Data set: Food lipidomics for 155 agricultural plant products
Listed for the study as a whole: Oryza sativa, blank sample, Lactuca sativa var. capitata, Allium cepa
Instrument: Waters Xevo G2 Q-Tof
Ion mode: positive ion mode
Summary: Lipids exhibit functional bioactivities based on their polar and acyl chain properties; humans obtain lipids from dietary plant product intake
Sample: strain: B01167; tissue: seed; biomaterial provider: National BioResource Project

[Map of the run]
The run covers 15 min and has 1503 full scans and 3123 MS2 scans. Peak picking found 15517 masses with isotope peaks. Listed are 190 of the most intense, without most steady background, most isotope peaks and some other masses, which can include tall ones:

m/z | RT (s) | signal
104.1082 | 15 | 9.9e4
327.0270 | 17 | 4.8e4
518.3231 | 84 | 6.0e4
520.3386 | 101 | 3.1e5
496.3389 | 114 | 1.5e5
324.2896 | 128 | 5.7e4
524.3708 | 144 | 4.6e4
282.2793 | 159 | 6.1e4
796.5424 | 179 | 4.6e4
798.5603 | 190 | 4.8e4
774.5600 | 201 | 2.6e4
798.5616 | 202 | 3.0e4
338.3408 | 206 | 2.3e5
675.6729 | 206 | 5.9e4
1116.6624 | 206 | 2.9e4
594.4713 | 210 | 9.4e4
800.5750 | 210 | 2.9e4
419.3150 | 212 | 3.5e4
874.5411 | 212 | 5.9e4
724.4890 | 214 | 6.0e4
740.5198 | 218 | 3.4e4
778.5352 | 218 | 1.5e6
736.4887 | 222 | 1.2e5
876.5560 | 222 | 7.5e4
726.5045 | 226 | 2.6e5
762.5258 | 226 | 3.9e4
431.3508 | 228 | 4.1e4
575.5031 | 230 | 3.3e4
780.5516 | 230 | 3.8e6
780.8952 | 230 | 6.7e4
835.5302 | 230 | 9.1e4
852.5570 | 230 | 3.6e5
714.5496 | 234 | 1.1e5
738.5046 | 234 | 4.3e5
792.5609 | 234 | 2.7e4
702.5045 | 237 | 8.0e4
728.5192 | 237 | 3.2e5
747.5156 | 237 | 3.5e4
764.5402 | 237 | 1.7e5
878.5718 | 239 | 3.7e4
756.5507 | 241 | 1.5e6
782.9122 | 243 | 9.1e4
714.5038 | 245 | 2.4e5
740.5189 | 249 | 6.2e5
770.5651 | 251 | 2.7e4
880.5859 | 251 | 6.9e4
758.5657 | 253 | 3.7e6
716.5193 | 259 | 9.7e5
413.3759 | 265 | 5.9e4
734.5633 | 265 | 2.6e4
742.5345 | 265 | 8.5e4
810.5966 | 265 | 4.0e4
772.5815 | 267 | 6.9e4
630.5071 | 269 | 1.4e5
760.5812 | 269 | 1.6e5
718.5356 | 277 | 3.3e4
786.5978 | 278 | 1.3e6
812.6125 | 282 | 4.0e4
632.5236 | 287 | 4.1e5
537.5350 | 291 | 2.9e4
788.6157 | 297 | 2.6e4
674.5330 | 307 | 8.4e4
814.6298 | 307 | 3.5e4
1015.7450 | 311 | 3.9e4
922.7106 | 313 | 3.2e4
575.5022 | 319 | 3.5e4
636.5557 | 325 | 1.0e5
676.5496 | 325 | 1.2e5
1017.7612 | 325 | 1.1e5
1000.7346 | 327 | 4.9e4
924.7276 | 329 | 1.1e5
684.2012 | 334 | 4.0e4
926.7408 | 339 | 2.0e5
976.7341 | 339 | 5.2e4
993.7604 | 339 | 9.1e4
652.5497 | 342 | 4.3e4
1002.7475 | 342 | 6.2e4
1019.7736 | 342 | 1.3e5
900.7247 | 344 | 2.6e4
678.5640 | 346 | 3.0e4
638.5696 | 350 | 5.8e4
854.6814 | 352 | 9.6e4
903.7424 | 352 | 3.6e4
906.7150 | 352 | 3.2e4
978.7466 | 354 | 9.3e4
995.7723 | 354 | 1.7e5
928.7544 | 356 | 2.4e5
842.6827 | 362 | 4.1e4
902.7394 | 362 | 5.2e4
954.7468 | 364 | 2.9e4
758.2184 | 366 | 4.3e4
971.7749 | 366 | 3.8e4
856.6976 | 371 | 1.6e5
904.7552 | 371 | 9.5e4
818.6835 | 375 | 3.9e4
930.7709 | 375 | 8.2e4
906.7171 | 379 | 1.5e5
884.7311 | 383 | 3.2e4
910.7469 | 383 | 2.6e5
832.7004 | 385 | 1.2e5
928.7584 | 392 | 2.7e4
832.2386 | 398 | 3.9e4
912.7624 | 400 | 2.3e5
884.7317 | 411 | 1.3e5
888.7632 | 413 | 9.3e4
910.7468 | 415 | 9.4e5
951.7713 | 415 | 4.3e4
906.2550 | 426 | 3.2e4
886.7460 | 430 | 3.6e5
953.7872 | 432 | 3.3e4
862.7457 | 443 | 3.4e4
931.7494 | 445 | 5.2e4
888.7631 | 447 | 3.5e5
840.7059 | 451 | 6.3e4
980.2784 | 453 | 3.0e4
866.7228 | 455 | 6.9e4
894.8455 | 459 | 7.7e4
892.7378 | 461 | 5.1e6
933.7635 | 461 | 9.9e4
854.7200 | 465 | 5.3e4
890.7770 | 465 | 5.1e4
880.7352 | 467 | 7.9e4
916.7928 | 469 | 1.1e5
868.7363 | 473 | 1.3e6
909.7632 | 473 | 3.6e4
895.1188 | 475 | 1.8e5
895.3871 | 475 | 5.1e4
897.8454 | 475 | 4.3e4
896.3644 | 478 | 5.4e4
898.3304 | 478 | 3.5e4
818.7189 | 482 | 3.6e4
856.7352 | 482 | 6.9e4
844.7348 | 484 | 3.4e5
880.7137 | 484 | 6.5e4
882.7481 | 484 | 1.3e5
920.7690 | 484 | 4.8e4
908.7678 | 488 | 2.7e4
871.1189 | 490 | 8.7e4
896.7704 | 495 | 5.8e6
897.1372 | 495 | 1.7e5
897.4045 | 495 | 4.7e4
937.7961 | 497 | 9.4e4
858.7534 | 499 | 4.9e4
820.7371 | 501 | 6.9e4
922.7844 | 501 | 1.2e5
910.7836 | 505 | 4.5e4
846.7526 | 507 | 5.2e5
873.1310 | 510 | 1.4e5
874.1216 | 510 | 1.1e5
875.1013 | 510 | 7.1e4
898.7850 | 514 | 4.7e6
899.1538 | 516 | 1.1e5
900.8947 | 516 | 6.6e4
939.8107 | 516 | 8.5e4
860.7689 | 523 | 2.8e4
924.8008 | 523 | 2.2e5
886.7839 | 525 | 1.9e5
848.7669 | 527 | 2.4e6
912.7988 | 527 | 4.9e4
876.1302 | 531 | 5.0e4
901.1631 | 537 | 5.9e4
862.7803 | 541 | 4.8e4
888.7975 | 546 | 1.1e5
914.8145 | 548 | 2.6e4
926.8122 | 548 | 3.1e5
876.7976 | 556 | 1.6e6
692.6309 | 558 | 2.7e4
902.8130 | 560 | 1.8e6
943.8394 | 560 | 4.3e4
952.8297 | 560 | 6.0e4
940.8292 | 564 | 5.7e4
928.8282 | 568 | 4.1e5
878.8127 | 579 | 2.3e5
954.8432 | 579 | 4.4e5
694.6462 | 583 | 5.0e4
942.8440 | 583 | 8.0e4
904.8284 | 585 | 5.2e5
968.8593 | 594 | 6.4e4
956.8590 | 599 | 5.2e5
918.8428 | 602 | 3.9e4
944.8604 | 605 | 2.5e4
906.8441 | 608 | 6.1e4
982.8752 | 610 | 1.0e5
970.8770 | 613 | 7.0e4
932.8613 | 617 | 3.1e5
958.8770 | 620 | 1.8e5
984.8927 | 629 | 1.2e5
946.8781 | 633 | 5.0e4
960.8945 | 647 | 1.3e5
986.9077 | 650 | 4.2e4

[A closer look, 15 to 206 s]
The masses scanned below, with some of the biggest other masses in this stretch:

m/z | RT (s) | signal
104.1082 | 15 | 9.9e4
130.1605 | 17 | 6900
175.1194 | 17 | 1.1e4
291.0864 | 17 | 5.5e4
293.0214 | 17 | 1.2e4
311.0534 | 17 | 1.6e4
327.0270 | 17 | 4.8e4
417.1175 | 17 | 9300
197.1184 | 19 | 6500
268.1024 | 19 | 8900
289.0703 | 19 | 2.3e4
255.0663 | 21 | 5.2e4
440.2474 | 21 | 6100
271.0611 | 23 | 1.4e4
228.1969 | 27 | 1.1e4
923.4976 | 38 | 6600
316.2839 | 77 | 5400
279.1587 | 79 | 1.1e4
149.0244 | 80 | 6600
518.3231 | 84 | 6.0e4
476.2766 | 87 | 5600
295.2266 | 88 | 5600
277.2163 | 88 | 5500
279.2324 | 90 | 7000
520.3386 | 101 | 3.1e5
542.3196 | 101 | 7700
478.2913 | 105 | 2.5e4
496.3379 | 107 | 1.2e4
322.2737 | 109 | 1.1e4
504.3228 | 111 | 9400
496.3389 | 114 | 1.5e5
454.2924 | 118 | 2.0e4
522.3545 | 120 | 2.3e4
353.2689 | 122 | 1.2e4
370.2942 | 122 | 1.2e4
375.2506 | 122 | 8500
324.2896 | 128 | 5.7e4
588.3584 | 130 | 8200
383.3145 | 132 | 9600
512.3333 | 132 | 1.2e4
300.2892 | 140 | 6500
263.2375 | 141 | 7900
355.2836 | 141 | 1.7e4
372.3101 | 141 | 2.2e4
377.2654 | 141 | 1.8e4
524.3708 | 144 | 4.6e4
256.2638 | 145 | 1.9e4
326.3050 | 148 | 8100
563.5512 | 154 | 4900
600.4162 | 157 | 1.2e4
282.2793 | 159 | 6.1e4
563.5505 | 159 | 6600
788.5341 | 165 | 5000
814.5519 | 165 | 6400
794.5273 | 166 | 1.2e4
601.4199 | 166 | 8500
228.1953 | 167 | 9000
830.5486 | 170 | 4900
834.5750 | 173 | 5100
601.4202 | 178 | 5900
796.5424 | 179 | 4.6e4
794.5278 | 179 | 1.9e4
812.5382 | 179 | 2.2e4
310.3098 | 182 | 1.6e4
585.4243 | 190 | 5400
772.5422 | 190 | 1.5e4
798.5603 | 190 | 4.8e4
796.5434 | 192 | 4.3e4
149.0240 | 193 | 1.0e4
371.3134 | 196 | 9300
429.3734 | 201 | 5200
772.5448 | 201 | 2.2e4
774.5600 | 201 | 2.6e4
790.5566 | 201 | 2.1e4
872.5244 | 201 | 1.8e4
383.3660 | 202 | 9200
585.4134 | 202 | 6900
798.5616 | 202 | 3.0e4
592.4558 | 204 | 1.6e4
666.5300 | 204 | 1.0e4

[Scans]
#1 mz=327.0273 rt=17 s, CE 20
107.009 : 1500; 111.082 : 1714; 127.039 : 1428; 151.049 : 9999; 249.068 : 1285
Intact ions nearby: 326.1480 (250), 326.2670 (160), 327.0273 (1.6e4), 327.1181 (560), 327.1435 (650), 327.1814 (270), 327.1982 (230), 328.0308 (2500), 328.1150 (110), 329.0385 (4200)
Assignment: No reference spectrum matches. Tentative formulas, best first: C12H11N2O7S+, score 0.53. Top candidate: [M+H]+ of C12H10N2O7S. Small ions: 111.082 C7H11O+.

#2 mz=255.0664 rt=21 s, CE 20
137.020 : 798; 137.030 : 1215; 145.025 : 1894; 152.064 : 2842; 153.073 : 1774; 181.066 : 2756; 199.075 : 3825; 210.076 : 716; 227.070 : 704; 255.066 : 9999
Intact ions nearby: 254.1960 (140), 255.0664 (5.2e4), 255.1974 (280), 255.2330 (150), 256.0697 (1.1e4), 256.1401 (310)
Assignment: [M+H]+ of C15H10O4; a weak lead is Daidzein, O=c1c(-c2ccc(O)cc2)coc2cc(O)ccc12 or something close to it.
Peak assignments:
255.066 C15H11O4+ precursor
227.070 C14H11O3+ loss of CO
199.075 C13H11O2+ loss of C2O2
181.066 C13H9O+ loss of C2H2O3
Possible structures for C15H10O4 [M+H]+ (probability):
Daidzein, O=c1c(-c2ccc(O)cc2)coc2cc(O)ccc12 36%
O=C1C(=Cc2cccc(O)c2)Oc2ccc(O)cc21 5%
Hispidol, O=C1C(=Cc2ccc(O)cc2)Oc2cc(O)ccc21 4%
something else 55%

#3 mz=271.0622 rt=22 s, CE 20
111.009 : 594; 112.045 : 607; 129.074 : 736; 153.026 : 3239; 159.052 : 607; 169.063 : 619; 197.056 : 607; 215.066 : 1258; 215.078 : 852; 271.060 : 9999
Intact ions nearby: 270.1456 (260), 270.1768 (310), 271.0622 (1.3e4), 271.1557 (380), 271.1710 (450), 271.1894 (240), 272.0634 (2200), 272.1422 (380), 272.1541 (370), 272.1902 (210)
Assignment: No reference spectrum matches. No formula scored well. Small ions: 111.009 C5H3O3+.

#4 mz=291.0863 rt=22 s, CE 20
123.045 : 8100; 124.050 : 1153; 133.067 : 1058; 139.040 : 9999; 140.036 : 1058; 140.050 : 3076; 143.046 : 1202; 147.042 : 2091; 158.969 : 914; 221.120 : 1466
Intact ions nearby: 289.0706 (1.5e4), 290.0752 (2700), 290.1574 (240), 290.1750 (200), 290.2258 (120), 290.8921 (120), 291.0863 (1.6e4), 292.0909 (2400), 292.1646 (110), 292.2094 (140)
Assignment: [M+H]+ of C15H14O6; a weak lead is epicatechin, Oc1cc(O)c2c(c1)OC(c1ccc(O)c(O)c1)C(O)C2 or something close to it. Class: Flavonoids.
Peak assignments:
139.040 C7H7O3+
133.067 C9H9O+
123.045 C7H7O2+
Possible structures for C15H14O6 [M+H]+ (probability):
epicatechin, Oc1cc(O)c2c(c1)OC(c1ccc(O)c(O)c1)C(O)C2 36%
3`,4,4`,5,7-Pentahydroxyflavan, Oc1cc(O)c2c(c1)OC(c1ccc(O)c(O)c1)CC2O 5%
something else 59%

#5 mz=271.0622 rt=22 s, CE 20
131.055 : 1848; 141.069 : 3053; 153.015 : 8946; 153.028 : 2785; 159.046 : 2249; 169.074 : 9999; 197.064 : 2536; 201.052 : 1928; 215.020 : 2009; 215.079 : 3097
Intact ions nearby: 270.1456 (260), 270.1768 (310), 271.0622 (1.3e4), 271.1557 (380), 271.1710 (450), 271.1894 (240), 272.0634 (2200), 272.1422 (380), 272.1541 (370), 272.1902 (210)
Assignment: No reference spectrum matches. No formula scored well. Neutral losses: C2H2O3 to 197.064.

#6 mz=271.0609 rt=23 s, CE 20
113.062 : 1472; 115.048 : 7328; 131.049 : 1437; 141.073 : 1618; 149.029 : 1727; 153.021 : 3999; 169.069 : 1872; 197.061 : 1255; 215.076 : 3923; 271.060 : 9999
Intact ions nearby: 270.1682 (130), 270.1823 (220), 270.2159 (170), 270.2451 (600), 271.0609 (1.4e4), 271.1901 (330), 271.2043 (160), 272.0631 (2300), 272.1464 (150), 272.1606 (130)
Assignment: Ion formula probably C15H11O5+. Some main peaks are unassigned, so the spectrum may be mixed.

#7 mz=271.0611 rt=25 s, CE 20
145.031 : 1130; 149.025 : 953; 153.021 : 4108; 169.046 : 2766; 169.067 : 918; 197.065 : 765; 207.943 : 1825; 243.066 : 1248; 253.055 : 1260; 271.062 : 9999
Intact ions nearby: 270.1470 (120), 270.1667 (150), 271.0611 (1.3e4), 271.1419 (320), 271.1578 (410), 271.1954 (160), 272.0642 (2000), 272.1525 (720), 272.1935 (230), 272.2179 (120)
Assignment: Ion formula probably C15H11O5+.

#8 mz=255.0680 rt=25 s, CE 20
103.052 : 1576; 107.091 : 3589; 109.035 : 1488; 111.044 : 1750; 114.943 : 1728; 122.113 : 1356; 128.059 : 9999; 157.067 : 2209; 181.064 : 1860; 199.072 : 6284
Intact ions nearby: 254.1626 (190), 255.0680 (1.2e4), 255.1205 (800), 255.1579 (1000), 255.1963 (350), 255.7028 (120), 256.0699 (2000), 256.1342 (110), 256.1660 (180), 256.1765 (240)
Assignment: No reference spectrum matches. No formula scored well.

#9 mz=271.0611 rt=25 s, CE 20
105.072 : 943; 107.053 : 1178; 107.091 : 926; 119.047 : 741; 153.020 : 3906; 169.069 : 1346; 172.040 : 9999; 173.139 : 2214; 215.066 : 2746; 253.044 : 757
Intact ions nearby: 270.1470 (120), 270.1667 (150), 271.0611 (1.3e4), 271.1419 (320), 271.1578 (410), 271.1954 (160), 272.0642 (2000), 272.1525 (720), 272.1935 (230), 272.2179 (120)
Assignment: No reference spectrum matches. No formula scored well.

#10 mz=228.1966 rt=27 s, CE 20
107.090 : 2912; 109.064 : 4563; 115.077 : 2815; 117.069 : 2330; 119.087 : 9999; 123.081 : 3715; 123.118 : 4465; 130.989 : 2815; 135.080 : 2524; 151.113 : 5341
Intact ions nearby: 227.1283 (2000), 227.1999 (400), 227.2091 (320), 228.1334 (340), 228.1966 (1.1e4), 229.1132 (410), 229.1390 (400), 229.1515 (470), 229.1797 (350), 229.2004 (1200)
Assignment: Ion formula probably C13H26NO2+. This scan alone may not settle the call.

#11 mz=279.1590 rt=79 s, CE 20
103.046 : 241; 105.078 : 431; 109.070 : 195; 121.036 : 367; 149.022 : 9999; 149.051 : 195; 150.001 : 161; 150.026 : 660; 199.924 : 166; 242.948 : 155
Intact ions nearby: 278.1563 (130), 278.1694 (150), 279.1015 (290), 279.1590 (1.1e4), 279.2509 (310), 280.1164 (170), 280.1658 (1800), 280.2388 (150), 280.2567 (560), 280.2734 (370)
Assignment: Composition C16H23O4+; not identified further. This scan alone may not settle the call.

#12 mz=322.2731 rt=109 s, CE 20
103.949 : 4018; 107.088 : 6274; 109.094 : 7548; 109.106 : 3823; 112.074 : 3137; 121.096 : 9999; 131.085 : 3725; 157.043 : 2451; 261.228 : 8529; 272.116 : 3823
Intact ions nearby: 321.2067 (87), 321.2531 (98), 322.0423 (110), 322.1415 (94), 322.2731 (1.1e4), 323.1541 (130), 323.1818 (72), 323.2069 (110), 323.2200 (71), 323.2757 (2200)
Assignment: Ion formula probably C20H36NO2+. Some main peaks are unassigned, so the spectrum may be mixed.

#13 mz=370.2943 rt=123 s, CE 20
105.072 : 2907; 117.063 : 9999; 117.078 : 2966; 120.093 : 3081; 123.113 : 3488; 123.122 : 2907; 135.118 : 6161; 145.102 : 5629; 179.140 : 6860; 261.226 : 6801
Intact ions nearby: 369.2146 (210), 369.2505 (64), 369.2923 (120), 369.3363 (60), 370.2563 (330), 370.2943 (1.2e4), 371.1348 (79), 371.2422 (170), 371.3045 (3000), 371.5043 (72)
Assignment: Composition C21H40NO4+; not identified further. Some main peaks are unassigned, so the spectrum may be mixed.

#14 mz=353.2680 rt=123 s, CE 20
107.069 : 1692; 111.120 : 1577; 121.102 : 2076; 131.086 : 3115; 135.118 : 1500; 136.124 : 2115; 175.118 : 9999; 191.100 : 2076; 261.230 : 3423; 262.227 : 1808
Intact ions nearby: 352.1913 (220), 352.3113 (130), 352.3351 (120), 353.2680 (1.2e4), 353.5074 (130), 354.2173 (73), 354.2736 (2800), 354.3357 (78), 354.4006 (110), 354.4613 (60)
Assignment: Ion formula probably C21H37O4+. This ion alone may not settle the call. Some main peaks are unassigned, so the spectrum may be mixed.

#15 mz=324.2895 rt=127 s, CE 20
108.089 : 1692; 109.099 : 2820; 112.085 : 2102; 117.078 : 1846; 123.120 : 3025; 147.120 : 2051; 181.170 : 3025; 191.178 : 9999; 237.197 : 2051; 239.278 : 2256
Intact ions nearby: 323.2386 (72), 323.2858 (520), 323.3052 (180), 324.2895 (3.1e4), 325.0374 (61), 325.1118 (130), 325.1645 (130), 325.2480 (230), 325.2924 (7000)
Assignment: Ion formula probably C20H38NO2+. Some main peaks are unassigned, so the spectrum may be mixed.

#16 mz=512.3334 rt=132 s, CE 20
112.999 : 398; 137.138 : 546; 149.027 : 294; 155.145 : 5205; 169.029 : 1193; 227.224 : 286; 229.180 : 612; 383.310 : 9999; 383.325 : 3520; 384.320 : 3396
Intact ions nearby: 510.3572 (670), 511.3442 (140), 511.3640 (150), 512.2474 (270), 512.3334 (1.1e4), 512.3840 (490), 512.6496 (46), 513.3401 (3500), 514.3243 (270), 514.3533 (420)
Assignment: Likely CCCCCCCCCC(=O)OCC(COP(=O)(O)OC)OC(=O)CCCCCCCCC (C24H47O8P, [M+NH4]+). This scan alone may not settle the call.
Peak assignments:
229.180 C13H25O3+
155.145 C10H19O+ (*C(=O)CCCCCCCCC)
Possible structures for C24H47O8P [M+NH4]+ (probability):
CCCCCCCCCC(=O)OCC(COP(=O)(O)OC)OC(=O)CCCCCCCCC 77%
something else 23%

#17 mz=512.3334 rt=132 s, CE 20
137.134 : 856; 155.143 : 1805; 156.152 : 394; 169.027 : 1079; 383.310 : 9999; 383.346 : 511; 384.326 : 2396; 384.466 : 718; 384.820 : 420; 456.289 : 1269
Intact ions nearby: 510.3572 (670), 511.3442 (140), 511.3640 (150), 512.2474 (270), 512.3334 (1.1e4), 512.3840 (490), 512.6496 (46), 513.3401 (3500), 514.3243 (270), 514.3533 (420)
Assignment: Likely CCCCCCCCCC(=O)OCC(COP(=O)(O)OC)OC(=O)CCCCCCCCC (C24H47O8P, [M+NH4]+). This scan alone may not settle the call.
Peak assignments:
169.027 C4H10O5P+
155.143 C10H19O+ (*C(=O)CCCCCCCCC)
137.134 C10H17+
Possible structures for C24H47O8P [M+NH4]+ (probability):
CCCCCCCCCC(=O)OCC(COP(=O)(O)OC)OC(=O)CCCCCCCCC 77%
something else 23%

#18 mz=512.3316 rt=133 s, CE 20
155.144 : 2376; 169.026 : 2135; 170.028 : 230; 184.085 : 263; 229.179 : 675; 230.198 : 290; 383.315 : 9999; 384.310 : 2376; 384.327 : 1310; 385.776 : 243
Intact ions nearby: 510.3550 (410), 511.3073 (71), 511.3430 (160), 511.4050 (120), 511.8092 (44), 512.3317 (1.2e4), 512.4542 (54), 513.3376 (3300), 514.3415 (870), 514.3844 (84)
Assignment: Ion formula probably C24H51NO8P+.
Peak assignments:
384.310 C22H42NO4+
383.315 C23H43O4+
229.179 C13H25O3+
169.026 C4H10O5P+
155.144 C10H19O+

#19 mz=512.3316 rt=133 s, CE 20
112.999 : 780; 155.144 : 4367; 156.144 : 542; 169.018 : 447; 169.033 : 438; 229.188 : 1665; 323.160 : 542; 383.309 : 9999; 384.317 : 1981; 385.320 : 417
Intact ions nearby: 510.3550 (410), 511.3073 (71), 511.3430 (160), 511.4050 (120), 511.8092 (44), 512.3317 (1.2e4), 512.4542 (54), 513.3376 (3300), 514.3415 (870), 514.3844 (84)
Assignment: Likely CCCCCCCCCC(=O)OCC(COP(=O)(O)OC)OC(=O)CCCCCCCCC (C24H47O8P, [M+NH4]+).
Peak assignments:
155.144 C10H19O+ (*C(=O)CCCCCCCCC)
112.999 CH6O4P+
Possible structures for C24H47O8P [M+NH4]+ (probability):
CCCCCCCCCC(=O)OCC(COP(=O)(O)OC)OC(=O)CCCCCCCCC 81%
something else 19%

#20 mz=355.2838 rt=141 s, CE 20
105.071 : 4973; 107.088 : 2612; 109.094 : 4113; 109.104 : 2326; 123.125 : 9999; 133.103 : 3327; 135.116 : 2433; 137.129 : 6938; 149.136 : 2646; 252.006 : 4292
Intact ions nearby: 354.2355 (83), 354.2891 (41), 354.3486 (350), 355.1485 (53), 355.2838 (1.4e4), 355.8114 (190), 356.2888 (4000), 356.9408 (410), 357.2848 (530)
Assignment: Ion formula probably C21H39O4+. Some main peaks are unassigned, so the spectrum may be mixed.

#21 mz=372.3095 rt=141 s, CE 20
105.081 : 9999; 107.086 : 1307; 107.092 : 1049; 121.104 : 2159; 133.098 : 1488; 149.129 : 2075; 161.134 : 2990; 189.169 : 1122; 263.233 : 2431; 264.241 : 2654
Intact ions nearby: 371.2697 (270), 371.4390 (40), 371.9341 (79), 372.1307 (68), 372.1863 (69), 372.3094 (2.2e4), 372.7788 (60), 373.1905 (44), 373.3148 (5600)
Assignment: Ion formula probably C21H42NO4+. Some main peaks are unassigned, so the spectrum may be mixed.

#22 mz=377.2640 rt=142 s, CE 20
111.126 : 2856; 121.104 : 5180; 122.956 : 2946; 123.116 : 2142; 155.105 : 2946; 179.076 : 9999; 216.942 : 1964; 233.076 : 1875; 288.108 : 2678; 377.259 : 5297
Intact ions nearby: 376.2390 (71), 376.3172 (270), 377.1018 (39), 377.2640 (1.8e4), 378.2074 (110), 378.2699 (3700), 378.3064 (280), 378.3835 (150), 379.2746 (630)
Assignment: Ion formula probably C21H38NaO4+. This ion alone may not settle the call. Some main peaks are unassigned, so the spectrum may be mixed.

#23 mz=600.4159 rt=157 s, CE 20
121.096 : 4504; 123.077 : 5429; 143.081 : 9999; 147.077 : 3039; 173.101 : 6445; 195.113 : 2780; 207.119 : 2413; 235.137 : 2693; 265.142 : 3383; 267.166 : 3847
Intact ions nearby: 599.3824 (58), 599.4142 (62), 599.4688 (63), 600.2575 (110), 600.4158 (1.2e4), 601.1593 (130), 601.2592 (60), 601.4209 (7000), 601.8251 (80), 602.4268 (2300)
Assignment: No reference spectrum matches. No formula scored well.

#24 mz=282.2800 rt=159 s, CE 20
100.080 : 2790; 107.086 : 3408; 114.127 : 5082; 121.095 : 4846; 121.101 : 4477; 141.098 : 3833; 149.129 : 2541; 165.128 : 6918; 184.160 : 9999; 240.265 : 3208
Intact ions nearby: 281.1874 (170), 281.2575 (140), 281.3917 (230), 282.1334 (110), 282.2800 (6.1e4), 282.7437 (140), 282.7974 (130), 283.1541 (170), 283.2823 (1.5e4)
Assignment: Ion formula probably C18H36NO+. This scan alone may not settle the call. Some main peaks are unassigned, so the spectrum may be mixed.

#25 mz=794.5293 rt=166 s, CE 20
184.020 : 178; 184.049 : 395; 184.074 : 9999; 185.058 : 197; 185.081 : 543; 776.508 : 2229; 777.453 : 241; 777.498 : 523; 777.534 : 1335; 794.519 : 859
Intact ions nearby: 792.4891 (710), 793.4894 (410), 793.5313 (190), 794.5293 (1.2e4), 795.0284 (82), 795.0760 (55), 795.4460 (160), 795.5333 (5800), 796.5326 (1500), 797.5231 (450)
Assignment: Probably PC 36:6;O, C44H76NO9P, as [M+H]+.
Peak assignments:
185.081 C9H13O4+
184.074 C5H15NO4P+

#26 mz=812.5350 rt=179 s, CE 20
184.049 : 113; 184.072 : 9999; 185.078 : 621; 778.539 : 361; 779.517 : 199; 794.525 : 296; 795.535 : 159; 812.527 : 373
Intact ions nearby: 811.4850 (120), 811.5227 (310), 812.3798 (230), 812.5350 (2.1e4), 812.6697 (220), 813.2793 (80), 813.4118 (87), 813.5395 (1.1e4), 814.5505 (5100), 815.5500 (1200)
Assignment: Ion formula probably C44H79NO10P+. This scan alone may not settle the call.

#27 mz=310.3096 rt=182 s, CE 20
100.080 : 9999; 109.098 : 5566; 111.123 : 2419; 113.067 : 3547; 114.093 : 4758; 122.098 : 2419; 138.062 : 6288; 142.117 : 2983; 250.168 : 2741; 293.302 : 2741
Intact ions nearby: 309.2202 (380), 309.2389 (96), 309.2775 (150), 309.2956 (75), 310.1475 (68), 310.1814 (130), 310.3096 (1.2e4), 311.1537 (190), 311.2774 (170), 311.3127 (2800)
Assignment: Ion formula probably C20H40NO+. This ion alone may not settle the call. Some main peaks are unassigned, so the spectrum may be mixed.

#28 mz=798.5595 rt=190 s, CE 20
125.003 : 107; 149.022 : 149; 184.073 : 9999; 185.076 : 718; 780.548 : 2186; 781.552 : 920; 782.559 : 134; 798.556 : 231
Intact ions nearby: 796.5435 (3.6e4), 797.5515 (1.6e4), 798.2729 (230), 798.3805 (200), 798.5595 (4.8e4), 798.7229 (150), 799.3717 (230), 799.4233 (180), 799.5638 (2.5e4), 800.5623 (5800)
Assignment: Likely formula C44H80NO9P ([M+H]+, ion C44H81NO9P+). Class: Glycerophospholipids. This scan alone may not settle the call.
Peak assignments:
184.073 C5H15NO4P+

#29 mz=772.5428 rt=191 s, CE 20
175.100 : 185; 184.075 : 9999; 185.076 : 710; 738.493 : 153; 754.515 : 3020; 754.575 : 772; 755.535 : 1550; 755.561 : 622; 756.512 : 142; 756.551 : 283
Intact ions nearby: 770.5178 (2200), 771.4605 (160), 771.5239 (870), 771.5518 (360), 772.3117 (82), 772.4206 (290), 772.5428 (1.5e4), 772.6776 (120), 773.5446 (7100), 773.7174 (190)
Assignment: Tentatively the lipid PC 34:3;O (C42H78NO9P, [M+H]+). This scan alone may not settle the call.
Peak assignments:
184.075 C5H15NO4P+

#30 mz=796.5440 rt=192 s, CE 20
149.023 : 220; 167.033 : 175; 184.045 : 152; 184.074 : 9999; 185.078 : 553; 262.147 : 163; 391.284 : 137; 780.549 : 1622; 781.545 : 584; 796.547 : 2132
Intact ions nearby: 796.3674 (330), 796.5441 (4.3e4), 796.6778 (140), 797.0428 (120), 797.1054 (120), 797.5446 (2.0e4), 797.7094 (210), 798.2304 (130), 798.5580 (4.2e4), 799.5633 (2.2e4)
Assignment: Likely formula C44H78NO9P ([M+H]+, ion C44H79NO9P+). Class: Glycerophospholipids.
Peak assignments:
796.547 C44H79NO9P+ precursor
184.074 C5H15NO4P+

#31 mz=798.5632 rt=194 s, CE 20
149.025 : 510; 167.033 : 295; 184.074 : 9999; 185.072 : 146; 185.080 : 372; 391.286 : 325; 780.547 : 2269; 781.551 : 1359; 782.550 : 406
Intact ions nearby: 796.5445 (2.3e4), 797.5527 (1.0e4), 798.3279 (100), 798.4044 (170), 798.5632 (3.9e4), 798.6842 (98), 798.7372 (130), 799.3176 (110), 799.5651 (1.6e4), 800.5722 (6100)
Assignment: Lipid PC 36:4;O (C44H80NO9P, [M+H]+); chains and positions are not fixed.
Peak assignments:
184.074 C5H15NO4P+
149.025 C8H5O3+

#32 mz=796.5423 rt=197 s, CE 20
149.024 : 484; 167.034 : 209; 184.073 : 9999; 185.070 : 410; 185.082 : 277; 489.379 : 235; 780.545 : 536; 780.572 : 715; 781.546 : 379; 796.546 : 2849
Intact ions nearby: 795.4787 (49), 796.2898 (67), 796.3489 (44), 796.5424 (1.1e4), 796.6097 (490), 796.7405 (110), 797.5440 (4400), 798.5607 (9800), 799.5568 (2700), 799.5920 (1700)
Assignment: Composition C42H80NNaO9P+; not identified further. Class: Glycerophospholipids. This ion alone may not settle the call.
Peak assignments:
796.546 C42H80NNaO9P+ precursor
149.024 C8H5O3+

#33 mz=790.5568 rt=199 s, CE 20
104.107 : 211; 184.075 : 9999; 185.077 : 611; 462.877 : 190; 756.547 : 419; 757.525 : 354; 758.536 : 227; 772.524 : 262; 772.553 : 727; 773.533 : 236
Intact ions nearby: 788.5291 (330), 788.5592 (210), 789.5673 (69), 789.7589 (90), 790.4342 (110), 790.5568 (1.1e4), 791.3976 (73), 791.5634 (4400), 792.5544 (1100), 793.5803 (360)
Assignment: Likely formula C42H80NO10P ([M+H]+, ion C42H81NO10P+). Class: Glycerophospholipids.
Peak assignments:
772.553 C42H79NO9P+ loss of H2O

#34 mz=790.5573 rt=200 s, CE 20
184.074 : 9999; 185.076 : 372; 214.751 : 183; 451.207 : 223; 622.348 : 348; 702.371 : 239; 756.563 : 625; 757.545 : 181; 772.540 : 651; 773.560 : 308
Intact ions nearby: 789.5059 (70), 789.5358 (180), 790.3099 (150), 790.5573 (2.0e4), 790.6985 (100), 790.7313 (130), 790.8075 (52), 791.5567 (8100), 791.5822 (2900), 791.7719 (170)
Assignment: Likely formula C42H80NO10P ([M+H]+, ion C42H81NO10P+). Class: Glycerophospholipids.
Peak assignments:
184.074 C5H15NO4P+

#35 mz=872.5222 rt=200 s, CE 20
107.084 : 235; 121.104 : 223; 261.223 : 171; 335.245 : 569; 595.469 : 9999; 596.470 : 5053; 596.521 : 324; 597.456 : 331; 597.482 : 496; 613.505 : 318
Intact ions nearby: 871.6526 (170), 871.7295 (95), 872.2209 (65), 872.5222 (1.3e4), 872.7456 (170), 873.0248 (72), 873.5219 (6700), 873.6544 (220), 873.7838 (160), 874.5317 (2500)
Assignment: Ion formula probably C45H79NO13P+. Class: Glycerophospholipids.
Peak assignments:
335.245 C17H35O6+

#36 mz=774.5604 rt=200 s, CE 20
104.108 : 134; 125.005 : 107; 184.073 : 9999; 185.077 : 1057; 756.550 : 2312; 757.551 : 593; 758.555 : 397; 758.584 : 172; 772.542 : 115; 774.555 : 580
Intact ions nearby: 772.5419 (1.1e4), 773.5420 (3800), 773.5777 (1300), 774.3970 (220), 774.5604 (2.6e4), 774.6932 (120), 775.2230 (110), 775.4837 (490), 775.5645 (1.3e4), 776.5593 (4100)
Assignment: Likely formula C42H80NO9P ([M+H]+, ion C42H81NO9P+). Class: Glycerophospholipids. This scan alone may not settle the call.
Peak assignments:
184.073 C5H15NO4P+

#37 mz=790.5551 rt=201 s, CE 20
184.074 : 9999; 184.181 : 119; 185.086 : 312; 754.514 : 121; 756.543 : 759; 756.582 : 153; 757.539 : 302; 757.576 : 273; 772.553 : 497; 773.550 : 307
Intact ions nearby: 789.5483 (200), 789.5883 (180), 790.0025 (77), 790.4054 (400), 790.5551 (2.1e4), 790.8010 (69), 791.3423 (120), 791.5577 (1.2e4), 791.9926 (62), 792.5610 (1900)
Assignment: Likely formula C42H80NO10P ([M+H]+, ion C42H81NO10P+). Class: Glycerophospholipids.
Peak assignments:
772.553 C42H79NO9P+ loss of H2O
184.074 C5H15NO4P+

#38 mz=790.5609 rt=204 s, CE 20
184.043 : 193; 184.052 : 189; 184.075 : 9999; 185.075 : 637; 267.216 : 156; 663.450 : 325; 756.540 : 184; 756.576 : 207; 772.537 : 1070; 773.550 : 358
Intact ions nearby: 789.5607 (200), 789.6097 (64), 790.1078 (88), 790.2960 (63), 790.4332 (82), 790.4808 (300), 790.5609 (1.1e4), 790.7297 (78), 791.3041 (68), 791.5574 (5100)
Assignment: Likely formula C42H80NO10P ([M+H]+, ion C42H81NO10P+). Class: Glycerophospholipids.

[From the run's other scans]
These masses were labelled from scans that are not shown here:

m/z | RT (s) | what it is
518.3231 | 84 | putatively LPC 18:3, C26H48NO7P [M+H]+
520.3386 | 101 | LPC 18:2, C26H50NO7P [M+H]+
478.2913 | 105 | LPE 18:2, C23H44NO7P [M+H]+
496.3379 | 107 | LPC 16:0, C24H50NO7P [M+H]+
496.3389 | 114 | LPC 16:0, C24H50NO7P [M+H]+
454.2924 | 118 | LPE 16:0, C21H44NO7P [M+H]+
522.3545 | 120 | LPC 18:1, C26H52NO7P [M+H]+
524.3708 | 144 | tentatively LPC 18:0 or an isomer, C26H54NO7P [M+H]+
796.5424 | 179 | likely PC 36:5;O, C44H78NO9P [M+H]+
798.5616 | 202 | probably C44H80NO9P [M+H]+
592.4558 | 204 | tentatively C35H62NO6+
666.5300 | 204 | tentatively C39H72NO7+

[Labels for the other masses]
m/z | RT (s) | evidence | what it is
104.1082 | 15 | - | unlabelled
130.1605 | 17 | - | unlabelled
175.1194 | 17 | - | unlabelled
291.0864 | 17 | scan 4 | tentatively epicatechin or an isomer, C15H14O6 [M+H]+
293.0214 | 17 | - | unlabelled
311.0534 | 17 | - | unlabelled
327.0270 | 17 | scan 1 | unlabelled
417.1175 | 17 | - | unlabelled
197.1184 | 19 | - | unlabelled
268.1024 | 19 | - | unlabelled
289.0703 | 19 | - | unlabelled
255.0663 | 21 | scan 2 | tentatively Daidzein or an isomer, C15H10O4 [M+H]+
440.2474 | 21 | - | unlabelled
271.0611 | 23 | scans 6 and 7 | tentatively C15H11O5+ (the spectrum may be mixed)
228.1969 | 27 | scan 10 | tentatively C13H26NO2+
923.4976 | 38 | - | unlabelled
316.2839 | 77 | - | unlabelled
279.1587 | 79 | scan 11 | probably C16H23O4+
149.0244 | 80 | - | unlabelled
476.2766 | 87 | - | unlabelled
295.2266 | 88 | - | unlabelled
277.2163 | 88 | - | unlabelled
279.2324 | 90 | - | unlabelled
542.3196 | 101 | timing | probably [M+Na]+ of the molecule that gives 520.3386 (LPC 18:2)
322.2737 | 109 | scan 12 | tentatively C20H36NO2+ (the spectrum may be mixed)
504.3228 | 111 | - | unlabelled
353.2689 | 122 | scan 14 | tentatively C21H37O4+ (the spectrum may be mixed)
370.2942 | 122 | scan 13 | probably C21H40NO4+ (the spectrum may be mixed)
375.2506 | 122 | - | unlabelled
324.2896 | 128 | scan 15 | tentatively C20H38NO2+ (the spectrum may be mixed)
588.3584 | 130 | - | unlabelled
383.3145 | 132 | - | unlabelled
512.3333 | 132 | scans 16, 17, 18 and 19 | likely CCCCCCCCCC(=O)OCC(COP(=O)(O)OC)OC(=O)CCCCCCCCC, C24H47O8P [M+NH4]+
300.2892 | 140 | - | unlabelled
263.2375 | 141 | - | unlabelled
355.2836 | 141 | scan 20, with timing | probably [M+H]+ of the molecule that gives 377.2654 (tentatively C21H38O4)
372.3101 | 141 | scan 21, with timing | probably [M+NH4]+ of the molecule that gives 377.2654 (tentatively C21H38O4)
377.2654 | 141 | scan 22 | tentatively C21H38NaO4+ (the spectrum may be mixed), which with 355.2836 and 372.3101 fits [M+Na]+ of C21H38O4
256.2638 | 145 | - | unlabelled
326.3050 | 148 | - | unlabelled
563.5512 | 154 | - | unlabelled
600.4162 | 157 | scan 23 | unlabelled
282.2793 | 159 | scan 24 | tentatively C18H36NO+ (the spectrum may be mixed)
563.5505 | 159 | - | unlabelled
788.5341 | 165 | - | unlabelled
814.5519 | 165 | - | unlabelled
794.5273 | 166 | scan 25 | likely PC 36:6;O, C44H76NO9P [M+H]+
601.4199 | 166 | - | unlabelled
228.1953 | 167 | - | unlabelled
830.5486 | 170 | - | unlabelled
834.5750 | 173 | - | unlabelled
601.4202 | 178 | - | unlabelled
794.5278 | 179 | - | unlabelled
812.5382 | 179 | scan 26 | tentatively C44H79NO10P+
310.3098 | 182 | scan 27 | tentatively C20H40NO+ (the spectrum may be mixed)
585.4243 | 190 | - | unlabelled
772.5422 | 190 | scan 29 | tentatively PC 34:3;O, C42H78NO9P [M+H]+
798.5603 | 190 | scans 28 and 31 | PC 36:4;O, C44H80NO9P [M+H]+
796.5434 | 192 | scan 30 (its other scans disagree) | probably C44H78NO9P [M+H]+
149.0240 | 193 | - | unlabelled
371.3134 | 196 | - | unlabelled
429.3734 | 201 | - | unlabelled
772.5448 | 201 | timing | probably [M+H-H2O]+ of the molecule that gives 790.5566 (C42H80NO10P)
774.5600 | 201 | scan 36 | probably C42H80NO9P [M+H]+
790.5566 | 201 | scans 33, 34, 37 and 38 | probably C42H80NO10P [M+H]+
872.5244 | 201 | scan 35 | tentatively C45H79NO13P+
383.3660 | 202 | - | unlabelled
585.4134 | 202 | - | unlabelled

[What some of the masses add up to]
- At 101 s, 2 masses probably come from one molecule, LPC 18:2 (C26H50NO7P): 520.3386 [M+H]+ and 542.3196 [M+Na]+.
- At 141 s, 3 masses probably come from one molecule, C21H38O4: 377.2654 [M+Na]+, 355.2836 [M+H]+ and 372.3101 [M+NH4]+.
- At 201 s, 2 masses probably come from one molecule, C42H80NO10P: 790.5566 [M+H]+ and 772.5448 [M+H-H2O]+.